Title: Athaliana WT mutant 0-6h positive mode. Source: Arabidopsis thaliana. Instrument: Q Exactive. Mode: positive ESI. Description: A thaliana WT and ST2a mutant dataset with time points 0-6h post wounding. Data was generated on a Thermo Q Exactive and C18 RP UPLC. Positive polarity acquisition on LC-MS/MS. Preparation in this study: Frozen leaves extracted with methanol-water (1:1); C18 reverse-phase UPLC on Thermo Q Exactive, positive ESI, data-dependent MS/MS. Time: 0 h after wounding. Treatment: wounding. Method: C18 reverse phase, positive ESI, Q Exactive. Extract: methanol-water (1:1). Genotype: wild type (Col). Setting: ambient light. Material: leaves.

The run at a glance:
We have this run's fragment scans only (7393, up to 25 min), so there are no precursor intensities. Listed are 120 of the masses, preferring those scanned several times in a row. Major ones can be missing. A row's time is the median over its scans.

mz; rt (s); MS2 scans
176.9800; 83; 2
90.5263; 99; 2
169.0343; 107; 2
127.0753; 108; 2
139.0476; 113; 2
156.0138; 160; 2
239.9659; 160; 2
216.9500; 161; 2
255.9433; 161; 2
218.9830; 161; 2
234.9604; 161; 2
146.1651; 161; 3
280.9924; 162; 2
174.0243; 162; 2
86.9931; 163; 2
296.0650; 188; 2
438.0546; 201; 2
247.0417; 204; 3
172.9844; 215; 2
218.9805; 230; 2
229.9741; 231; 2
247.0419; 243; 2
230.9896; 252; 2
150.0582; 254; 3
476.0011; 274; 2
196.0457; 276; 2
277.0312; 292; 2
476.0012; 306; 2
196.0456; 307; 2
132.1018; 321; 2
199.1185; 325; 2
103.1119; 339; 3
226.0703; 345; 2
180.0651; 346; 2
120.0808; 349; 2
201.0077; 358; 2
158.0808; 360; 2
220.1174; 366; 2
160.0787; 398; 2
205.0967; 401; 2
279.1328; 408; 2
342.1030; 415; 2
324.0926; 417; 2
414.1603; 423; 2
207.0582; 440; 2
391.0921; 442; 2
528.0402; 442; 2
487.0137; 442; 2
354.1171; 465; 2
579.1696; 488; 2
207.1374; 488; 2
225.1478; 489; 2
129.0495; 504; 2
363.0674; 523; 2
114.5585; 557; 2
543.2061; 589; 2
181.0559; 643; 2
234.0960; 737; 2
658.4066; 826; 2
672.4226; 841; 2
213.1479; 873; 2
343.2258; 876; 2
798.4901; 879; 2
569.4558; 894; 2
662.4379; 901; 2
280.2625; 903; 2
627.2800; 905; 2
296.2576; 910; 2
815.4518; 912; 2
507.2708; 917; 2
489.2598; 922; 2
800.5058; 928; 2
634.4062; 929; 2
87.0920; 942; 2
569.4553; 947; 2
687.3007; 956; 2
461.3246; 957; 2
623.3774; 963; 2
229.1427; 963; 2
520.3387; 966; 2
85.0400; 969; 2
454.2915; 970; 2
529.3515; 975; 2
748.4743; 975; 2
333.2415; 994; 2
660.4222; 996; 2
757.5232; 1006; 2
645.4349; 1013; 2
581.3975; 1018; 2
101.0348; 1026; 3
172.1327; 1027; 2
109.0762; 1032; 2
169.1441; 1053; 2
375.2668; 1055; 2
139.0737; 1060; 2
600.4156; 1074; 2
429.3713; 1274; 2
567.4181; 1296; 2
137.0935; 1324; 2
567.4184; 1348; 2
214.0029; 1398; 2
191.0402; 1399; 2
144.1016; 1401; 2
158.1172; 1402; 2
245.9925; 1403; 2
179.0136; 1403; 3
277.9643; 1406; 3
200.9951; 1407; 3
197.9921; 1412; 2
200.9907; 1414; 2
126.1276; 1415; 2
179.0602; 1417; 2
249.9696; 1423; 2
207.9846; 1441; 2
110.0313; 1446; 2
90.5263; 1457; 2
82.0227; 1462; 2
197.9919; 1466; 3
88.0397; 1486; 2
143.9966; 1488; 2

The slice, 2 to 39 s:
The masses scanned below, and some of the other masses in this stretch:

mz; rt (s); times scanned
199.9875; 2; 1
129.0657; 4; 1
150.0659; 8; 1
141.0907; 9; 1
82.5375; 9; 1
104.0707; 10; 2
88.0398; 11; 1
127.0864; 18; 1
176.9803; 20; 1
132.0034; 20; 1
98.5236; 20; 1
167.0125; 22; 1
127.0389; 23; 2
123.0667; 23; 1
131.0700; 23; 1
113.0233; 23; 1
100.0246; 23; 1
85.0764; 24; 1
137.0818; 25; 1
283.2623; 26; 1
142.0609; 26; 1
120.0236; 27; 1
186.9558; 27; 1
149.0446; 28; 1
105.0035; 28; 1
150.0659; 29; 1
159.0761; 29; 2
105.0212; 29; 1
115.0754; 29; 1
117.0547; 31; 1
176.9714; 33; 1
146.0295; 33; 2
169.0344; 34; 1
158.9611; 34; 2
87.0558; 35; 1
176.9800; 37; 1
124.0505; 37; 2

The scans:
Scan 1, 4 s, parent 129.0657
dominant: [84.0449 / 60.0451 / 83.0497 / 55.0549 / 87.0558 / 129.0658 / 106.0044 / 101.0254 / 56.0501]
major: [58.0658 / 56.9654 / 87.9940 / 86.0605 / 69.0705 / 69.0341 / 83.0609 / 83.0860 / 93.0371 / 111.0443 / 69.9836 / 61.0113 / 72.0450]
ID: C5H9N2O2+; most likely C5H8N2O2 as [M+H]+. No structure assigned. Estimated probability 0.84.
Candidates for C5H8N2O2 [M+H]+, with the chance of each:
0.10 5,6-dihydro thymine, CC1CNC(=O)NC1=O
0.09 pyroglutamine, NC1CCC(=O)NC1=O
0.04 5-methyl-4-(methylamino)-1,2-oxazol-3-one, CNc1c(C)o[nH]c1=O
0.77 not listed
Assigned peaks:
55.0549 C4H7+ loss of CH2N2O2
56.0501 C3H6N+ loss of C2H3NO2
58.0658 C3H8N+ loss of C2HNO2
60.0451 C2H6NO+ loss of C3H3NO
69.0341 C4H5O+ loss of CH4N2O
72.0450 C3H6NO+ loss of C2H3NO
83.0609 C4H7N2+ loss of CH2O2
84.0449 C4H6NO+ loss of CH3NO
86.0605 C4H8NO+ loss of HNCO
87.0558 C3H7N2O+ loss of C2H2O
129.0658 C5H9N2O2+ (precursor)

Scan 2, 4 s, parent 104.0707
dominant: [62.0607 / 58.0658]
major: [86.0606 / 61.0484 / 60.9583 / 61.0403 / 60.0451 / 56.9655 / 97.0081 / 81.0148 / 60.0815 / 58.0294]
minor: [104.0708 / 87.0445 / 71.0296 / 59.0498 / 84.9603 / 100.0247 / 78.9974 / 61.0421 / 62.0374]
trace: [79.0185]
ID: C4H10NO2+; most likely C4H9NO2 as [M+H]+. No structure assigned. Estimated probability 0.92.
Assigned peaks:
58.0294 C2H4NO+ loss of C2H6O
58.0658 C3H8N+ loss of CH2O2
59.0498 C3H7O+ loss of CH3NO
60.0451 C2H6NO+ loss of C2H4O
60.0815 C3H10N+ loss of CO2
62.0607 C2H8NO+ loss of C2H2O
86.0606 C4H8NO+ loss of H2O
87.0445 C4H7O2+ loss of NH3
104.0708 C4H10NO2+ (precursor)

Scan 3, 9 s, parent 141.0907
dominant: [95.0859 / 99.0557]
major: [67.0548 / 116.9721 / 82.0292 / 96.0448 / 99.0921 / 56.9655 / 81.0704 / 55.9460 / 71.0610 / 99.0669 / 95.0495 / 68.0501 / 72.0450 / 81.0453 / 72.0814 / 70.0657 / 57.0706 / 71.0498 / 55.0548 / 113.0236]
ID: Mass differences fit CH2O2 to 95.0859, C2H6O to 95.0495, C2H4O2 to 81.0704. Small ions: 99.0921 C5H11N2+, 99.0557 C4H7N2O+, 96.0448 C5H6NO+, 95.0859 C7H11+, 95.0495 C6H7O+, 82.0292 C4H4NO+, 81.0704 C6H9+, 81.0453 C4H5N2+, 72.0814 C4H10N+, 72.0450 C3H6NO+, 71.0610 C3H7N2+, 71.0498 C4H7O+, 70.0657 C4H8N+, 68.0501 C4H6N+, 67.0548 C5H7+, 57.0706 C4H9+, 55.0548 C4H7+.

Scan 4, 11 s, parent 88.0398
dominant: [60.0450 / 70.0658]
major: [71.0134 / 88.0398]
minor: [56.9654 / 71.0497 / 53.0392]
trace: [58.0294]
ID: C3H6NO2+; most likely C3H5NO2 as [M+H]+. No structure assigned. Estimated probability 0.86.
Candidates for C3H5NO2 [M+H]+, with the chance of each:
0.14 Dehydroalanine, C=C(N)C(=O)O
0.14 2-Oxazolidinone, O=C1NCCO1
0.12 Pyruvamide, CC(=O)C(N)=O
0.06 2-iminiopropanoate, CC(=N)C(=O)O
0.03 3-hydroxy-3-methylaziridin-2-one, CC1(O)NC1=O
0.51 not listed
Assigned peaks:
60.0450 C2H6NO+ loss of CO
71.0134 C3H3O2+ loss of NH3
88.0398 C3H6NO2+ (precursor)

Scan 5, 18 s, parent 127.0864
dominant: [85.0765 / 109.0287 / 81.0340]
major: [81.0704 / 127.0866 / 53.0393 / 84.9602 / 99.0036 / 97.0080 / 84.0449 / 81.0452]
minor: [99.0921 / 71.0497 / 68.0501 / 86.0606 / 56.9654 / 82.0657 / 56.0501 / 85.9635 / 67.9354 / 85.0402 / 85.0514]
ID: C6H11N2O+; most likely C6H10N2O as [M+H]+. No structure assigned. Estimated probability 0.80.
Assigned peaks:
53.0393 C4H5+ loss of C2H6N2O
56.0501 C3H6N+ loss of C3H5NO
68.0501 C4H6N+ loss of C2H5NO
71.0497 C4H7O+ loss of C2H4N2
81.0340 C5H5O+ loss of CH6N2
81.0452 C4H5N2+ loss of C2H6O
82.0657 C5H8N+ loss of CH3NO
84.0449 C4H6NO+ loss of C2H5N
85.0402 C3H5N2O+ loss of C3H6
85.0765 C4H9N2+ loss of C2H2O
86.0606 C4H8NO+ loss of C2H3N
99.0921 C5H11N2+ loss of CO
127.0866 C6H11N2O+ (precursor)

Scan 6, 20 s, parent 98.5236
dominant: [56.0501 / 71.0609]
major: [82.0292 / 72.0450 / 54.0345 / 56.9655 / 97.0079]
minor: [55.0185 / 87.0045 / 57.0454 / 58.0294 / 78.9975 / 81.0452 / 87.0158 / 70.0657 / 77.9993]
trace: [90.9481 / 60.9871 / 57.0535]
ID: Not annotated.

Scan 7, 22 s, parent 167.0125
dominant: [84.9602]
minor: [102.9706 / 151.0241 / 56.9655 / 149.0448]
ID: Reads as calcium adduct ion (CaC5H7N2O2+). Estimated probability 0.59.

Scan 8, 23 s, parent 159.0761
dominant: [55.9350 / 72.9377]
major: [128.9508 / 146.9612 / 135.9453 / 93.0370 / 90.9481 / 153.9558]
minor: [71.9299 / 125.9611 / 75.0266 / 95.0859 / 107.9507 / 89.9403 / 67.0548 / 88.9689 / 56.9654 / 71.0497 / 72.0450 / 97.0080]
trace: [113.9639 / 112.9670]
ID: Ion formula probably C6H11N2O3+. This spectrum alone may not be enough to confirm it. Some main peaks are unassigned, so the spectrum may be mixed.

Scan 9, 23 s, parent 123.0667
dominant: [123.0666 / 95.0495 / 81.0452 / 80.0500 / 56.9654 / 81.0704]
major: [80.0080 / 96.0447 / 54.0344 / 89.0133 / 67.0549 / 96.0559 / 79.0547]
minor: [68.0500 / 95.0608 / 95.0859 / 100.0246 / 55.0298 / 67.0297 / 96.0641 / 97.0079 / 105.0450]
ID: Mass differences fit HCN to 96.0559. Small ions: 96.0559 C4H6N3+, 96.0447 C5H6NO+, 95.0608 C5H7N2+, 95.0495 C6H7O+, 81.0704 C6H9+, 81.0452 C4H5N2+, 80.0500 C5H6N+, 79.0547 C6H7+, 68.0500 C4H6N+, 67.0549 C5H7+, 67.0297 C3H3N2+, 55.0298 C2H3N2+, 54.0344 C3H4N+.

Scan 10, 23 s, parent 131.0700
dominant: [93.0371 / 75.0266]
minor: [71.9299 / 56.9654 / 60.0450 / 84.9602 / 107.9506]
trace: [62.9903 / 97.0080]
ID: Ion formula probably C6H11O3+. Some main peaks are unassigned, so the spectrum may be mixed.

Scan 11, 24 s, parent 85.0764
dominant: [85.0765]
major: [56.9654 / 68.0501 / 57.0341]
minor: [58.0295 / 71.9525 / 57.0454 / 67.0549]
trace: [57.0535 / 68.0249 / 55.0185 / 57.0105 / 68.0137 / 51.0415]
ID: Mass differences fit NH3 to 68.0501, C2H4 to 57.0454. Small ions: 68.0501 C4H6N+, 57.0454 C2H5N2+.

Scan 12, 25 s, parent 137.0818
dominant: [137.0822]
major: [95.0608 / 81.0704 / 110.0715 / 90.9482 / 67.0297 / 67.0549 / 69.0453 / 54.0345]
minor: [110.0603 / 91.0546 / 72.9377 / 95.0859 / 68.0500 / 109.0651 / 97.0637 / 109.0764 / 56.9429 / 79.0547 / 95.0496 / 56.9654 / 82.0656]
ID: Ion formula C6H9N4+; adduct and structure open.

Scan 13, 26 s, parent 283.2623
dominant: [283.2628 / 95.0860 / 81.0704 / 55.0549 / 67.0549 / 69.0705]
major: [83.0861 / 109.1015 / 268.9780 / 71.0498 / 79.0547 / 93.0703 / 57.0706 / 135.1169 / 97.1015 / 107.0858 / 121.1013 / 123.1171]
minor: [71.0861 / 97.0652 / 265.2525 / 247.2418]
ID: C18H35O2+; most likely C18H34O2 as [M+H]+. No structure assigned. Estimated probability 0.80.
Assigned peaks:
55.0549 C4H7+
57.0706 C4H9+
67.0549 C5H7+
69.0705 C5H9+
71.0498 C4H7O+
71.0861 C5H11+
79.0547 C6H7+
81.0704 C6H9+
83.0861 C6H11+
93.0703 C7H9+
95.0860 C7H11+
97.0652 C6H9O+
97.1015 C7H13+
107.0858 C8H11+
109.1015 C8H13+
121.1013 C9H13+
123.1171 C9H15+
135.1169 C10H15+
247.2418 C18H31+ loss of 2 H2O
265.2525 C18H33O+ loss of H2O
283.2628 C18H35O2+ (precursor)

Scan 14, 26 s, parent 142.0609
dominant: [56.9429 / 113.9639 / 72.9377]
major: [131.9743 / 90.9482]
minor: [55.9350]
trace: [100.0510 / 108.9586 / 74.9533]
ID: Likely inorganic or metal-containing ion. Estimated probability 0.80.

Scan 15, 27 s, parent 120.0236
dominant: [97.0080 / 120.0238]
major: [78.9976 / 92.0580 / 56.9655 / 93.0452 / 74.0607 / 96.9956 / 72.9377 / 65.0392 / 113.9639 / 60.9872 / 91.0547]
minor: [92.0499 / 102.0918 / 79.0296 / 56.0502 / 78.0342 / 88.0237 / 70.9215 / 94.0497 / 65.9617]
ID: Small ions: 56.0502 C3H6N+.

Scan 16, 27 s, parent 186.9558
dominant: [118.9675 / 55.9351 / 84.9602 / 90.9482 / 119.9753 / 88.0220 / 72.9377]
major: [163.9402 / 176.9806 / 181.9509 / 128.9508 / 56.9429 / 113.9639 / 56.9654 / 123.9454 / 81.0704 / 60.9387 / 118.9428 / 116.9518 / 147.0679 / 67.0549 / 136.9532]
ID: Likely inorganic or metal-containing ion. Estimated probability 0.80.

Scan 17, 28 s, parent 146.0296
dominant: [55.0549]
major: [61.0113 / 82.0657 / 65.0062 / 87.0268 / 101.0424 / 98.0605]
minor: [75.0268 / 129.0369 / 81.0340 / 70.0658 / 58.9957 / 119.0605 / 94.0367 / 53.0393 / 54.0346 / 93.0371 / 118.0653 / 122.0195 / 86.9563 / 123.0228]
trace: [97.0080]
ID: Small ions: 82.0657 C5H8N+, 70.0658 C4H8N+, 55.0549 C4H7+, 54.0346 C3H4N+, 53.0393 C4H5+.

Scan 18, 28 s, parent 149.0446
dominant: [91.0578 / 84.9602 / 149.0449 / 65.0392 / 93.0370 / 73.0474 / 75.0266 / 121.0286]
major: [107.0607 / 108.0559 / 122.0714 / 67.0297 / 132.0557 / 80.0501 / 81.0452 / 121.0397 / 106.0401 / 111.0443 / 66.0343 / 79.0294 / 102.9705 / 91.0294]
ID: Possibly a dimer of the ion at 75.0266. Mass differences fit HNCO to 106.0401. Small ions: 111.0443 C6H7O2+, 106.0401 C5H4N3+, 91.0294 C5H3N2+, 81.0452 C4H5N2+, 80.0501 C5H6N+, 79.0294 C4H3N2+, 67.0297 C3H3N2+, 66.0343 C4H4N+.

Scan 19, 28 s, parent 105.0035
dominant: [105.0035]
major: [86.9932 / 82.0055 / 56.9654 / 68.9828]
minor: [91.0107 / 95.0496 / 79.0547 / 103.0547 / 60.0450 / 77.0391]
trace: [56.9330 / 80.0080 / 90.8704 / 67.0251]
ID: Mass differences fit H2O to 86.9932, 2 H2O to 68.9828.

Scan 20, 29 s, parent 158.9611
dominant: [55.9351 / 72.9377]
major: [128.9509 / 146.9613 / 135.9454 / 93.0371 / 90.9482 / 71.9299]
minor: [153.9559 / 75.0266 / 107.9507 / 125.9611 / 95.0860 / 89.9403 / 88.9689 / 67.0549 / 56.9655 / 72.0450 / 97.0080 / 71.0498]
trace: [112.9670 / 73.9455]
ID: Likely inorganic or metal-containing ion. Estimated probability 0.80.

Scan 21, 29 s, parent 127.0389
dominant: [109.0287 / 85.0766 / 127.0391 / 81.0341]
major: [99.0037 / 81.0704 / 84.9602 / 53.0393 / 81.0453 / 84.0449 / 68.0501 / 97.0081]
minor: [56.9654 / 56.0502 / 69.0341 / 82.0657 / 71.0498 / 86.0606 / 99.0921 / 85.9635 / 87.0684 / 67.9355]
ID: Ion formula C6H7O3+; adduct and structure open.

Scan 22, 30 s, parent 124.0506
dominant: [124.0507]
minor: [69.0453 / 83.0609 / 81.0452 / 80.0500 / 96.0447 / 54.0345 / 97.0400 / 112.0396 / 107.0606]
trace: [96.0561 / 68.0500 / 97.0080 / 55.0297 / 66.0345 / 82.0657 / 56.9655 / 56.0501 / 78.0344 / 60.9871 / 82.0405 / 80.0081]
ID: Ion formula probably C5H6N3O+. This spectrum alone may not be enough to confirm it. Estimated probability 0.79.
Candidates for C5H5N3O [M+H]+, with the chance of each:
0.27 Pyrazinamide, NC(=O)c1cnccn1
0.73 not listed
Assigned peaks:
54.0345 C3H4N+ loss of C2H2N2O
55.0297 C2H3N2+ loss of C3H3NO
56.0501 C3H6N+ loss of C2N2O
66.0345 C4H4N+ loss of CH2N2O
68.0500 C4H6N+ loss of CN2O
69.0453 C3H5N2+ loss of C2HNO
81.0452 C4H5N2+ loss of HNCO
82.0405 C3H4N3+ loss of C2H2O
96.0561 C4H6N3+ loss of CO
97.0400 C4H5N2O+ loss of HCN
124.0507 C5H6N3O+ (precursor)

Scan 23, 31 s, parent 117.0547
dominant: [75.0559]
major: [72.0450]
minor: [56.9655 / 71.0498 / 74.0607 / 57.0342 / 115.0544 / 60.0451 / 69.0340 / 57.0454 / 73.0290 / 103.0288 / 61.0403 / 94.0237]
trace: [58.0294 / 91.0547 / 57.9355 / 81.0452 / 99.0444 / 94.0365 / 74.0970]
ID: Ion formula probably C5H9O3+. Some main peaks are unassigned, so the spectrum may be mixed.

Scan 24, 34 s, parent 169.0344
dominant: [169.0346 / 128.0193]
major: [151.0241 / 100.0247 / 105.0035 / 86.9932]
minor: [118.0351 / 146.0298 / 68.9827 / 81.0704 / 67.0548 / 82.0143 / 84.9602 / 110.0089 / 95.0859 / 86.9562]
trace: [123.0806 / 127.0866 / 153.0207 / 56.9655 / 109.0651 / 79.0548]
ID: Mass differences fit H2O to 151.0241.

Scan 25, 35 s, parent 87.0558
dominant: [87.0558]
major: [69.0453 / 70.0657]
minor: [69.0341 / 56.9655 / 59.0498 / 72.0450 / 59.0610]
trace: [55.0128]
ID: Mass differences fit H2O to 69.0453, CO to 59.0610. Small ions: 72.0450 C3H6NO+, 69.0453 C3H5N2+, 59.0610 C2H7N2+, 59.0498 C3H7O+.

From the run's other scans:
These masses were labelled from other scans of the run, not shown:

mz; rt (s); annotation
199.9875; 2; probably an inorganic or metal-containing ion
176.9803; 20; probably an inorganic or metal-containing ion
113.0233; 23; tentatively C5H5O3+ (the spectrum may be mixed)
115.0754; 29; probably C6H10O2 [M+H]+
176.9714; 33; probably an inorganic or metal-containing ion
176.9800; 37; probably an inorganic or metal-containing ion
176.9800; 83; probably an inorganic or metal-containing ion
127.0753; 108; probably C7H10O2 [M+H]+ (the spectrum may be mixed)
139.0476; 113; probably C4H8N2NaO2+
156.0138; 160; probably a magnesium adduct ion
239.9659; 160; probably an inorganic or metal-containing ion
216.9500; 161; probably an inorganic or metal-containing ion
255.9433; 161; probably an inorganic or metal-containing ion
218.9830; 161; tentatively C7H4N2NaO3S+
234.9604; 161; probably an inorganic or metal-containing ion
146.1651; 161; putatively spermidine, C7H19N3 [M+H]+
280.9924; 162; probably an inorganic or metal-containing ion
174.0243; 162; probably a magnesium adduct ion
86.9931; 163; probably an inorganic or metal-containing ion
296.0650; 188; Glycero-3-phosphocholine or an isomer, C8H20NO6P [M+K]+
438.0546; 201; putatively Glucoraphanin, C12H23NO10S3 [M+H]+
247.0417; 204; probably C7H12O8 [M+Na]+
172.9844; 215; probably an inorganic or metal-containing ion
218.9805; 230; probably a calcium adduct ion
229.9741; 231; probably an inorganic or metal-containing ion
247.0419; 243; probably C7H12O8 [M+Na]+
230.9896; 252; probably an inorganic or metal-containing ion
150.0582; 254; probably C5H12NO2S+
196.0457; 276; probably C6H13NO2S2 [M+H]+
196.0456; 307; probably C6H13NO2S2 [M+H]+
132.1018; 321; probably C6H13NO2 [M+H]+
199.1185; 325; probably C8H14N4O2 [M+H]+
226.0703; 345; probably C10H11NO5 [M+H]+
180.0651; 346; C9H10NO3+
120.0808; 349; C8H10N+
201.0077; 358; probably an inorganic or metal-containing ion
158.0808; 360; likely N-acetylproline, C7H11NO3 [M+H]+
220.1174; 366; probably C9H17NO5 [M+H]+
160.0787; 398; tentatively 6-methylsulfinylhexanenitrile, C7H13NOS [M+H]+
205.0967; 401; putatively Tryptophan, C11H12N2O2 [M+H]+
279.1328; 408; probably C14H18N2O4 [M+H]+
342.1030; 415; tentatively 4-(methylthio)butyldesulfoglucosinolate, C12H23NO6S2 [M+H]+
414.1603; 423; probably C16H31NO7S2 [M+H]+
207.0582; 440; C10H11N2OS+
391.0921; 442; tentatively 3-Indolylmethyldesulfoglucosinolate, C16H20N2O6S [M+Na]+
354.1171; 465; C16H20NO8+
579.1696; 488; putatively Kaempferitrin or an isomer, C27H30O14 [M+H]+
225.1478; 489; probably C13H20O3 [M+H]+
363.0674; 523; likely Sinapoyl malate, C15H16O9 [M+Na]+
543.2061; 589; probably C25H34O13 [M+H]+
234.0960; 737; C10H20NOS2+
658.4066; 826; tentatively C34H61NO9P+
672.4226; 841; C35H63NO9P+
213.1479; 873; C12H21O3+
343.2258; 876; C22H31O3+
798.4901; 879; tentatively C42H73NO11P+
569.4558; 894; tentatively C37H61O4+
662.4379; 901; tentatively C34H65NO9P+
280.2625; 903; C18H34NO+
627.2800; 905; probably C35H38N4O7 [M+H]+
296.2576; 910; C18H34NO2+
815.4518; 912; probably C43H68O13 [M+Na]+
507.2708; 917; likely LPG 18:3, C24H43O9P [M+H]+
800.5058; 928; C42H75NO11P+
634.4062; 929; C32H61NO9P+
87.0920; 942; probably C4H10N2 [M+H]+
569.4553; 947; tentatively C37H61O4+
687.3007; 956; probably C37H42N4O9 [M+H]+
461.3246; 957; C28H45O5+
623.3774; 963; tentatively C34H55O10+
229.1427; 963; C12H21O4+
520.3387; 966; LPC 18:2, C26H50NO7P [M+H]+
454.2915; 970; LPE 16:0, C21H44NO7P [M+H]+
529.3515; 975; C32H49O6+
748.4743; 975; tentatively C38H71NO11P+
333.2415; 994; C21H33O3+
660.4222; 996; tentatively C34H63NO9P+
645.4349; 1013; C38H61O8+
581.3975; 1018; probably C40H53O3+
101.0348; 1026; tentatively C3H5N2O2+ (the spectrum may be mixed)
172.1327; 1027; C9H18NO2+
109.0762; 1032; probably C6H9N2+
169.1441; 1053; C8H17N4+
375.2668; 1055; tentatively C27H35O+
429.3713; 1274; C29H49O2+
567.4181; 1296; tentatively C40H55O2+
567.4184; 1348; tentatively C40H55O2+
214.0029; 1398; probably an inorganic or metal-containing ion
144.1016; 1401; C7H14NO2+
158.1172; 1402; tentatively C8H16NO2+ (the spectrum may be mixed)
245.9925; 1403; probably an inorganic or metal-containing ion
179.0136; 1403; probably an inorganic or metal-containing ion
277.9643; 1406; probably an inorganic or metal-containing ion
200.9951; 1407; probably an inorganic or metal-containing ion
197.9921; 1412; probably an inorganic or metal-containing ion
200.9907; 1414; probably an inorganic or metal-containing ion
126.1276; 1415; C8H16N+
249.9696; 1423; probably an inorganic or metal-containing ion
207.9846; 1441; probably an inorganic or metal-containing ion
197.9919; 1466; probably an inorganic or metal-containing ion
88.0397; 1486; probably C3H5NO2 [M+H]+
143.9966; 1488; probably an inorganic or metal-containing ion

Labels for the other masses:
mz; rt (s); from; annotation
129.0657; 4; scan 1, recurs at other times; probably C5H8N2O2 [M+H]+ (perhaps background, or a peak's tail)
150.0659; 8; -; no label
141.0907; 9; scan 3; no label
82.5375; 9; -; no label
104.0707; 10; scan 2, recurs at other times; probably C4H9NO2 [M+H]+ (perhaps background, or a peak's tail)
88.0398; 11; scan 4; probably C3H5NO2 [M+H]+
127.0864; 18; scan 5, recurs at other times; probably C6H10N2O [M+H]+ (perhaps background, or a peak's tail)
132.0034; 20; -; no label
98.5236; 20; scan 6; no label
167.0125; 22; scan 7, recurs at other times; probably a calcium adduct ion (perhaps background, or a peak's tail)
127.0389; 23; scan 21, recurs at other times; probably C6H7O3+ (perhaps background, or a peak's tail)
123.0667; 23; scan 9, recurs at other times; no label (perhaps background, or a peak's tail)
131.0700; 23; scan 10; tentatively C6H11O3+ (the spectrum may be mixed)
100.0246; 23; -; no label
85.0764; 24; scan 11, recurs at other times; no label (perhaps background, or a peak's tail)
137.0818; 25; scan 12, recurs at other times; probably C6H9N4+ (perhaps background, or a peak's tail)
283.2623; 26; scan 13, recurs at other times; probably C18H34O2 [M+H]+ (perhaps background, or a peak's tail)
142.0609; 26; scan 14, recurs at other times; probably an inorganic or metal-containing ion (perhaps background, or a peak's tail)
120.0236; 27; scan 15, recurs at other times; no label (perhaps background, or a peak's tail)
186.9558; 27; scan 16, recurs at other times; probably an inorganic or metal-containing ion (perhaps background, or a peak's tail)
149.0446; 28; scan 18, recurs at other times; no label (perhaps background, or a peak's tail)
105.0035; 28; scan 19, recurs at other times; no label (perhaps background, or a peak's tail)
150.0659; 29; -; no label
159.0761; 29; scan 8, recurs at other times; tentatively C6H11N2O3+ (the spectrum may be mixed) (perhaps background, or a peak's tail)
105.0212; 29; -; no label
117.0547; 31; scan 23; tentatively C5H9O3+ (the spectrum may be mixed)
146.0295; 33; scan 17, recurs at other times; no label (perhaps background, or a peak's tail)
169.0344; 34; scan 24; no label
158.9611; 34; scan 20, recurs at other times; probably an inorganic or metal-containing ion (perhaps background, or a peak's tail)
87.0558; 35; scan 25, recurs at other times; no label (perhaps background, or a peak's tail)
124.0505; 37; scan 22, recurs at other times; tentatively C5H6N3O+ (perhaps background, or a peak's tail)
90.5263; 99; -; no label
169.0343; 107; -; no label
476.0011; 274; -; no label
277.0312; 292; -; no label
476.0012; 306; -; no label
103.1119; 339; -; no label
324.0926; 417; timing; probably [M+H-H2O]+ of the molecule that gives 342.1030 (tentatively 4-(methylthio)butyldesulfoglucosinolate)
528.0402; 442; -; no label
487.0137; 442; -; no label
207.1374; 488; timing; probably [M+H-H2O]+ of the molecule that gives 225.1478 (C13H20O3)
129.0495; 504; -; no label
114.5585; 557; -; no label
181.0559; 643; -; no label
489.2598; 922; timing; probably [M+H-H2O]+ of the molecule that gives 507.2708 (likely LPG 18:3)
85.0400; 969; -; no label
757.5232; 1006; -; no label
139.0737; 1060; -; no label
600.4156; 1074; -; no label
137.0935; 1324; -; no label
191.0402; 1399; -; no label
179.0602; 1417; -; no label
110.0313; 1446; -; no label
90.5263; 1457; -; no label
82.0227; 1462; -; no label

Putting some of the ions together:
- At 415 s, 2 masses probably come from one molecule, tentatively 4-(methylthio)butyldesulfoglucosinolate (C12H23NO6S2): 342.1030 [M+H]+ and 324.0926 [M+H-H2O]+.
- At 489 s, 2 masses probably come from one molecule, C13H20O3: 225.1478 [M+H]+ and 207.1374 [M+H-H2O]+.
- At 917 s, 2 masses probably come from one molecule, likely LPG 18:3 (C24H43O9P): 507.2708 [M+H]+ and 489.2598 [M+H-H2O]+.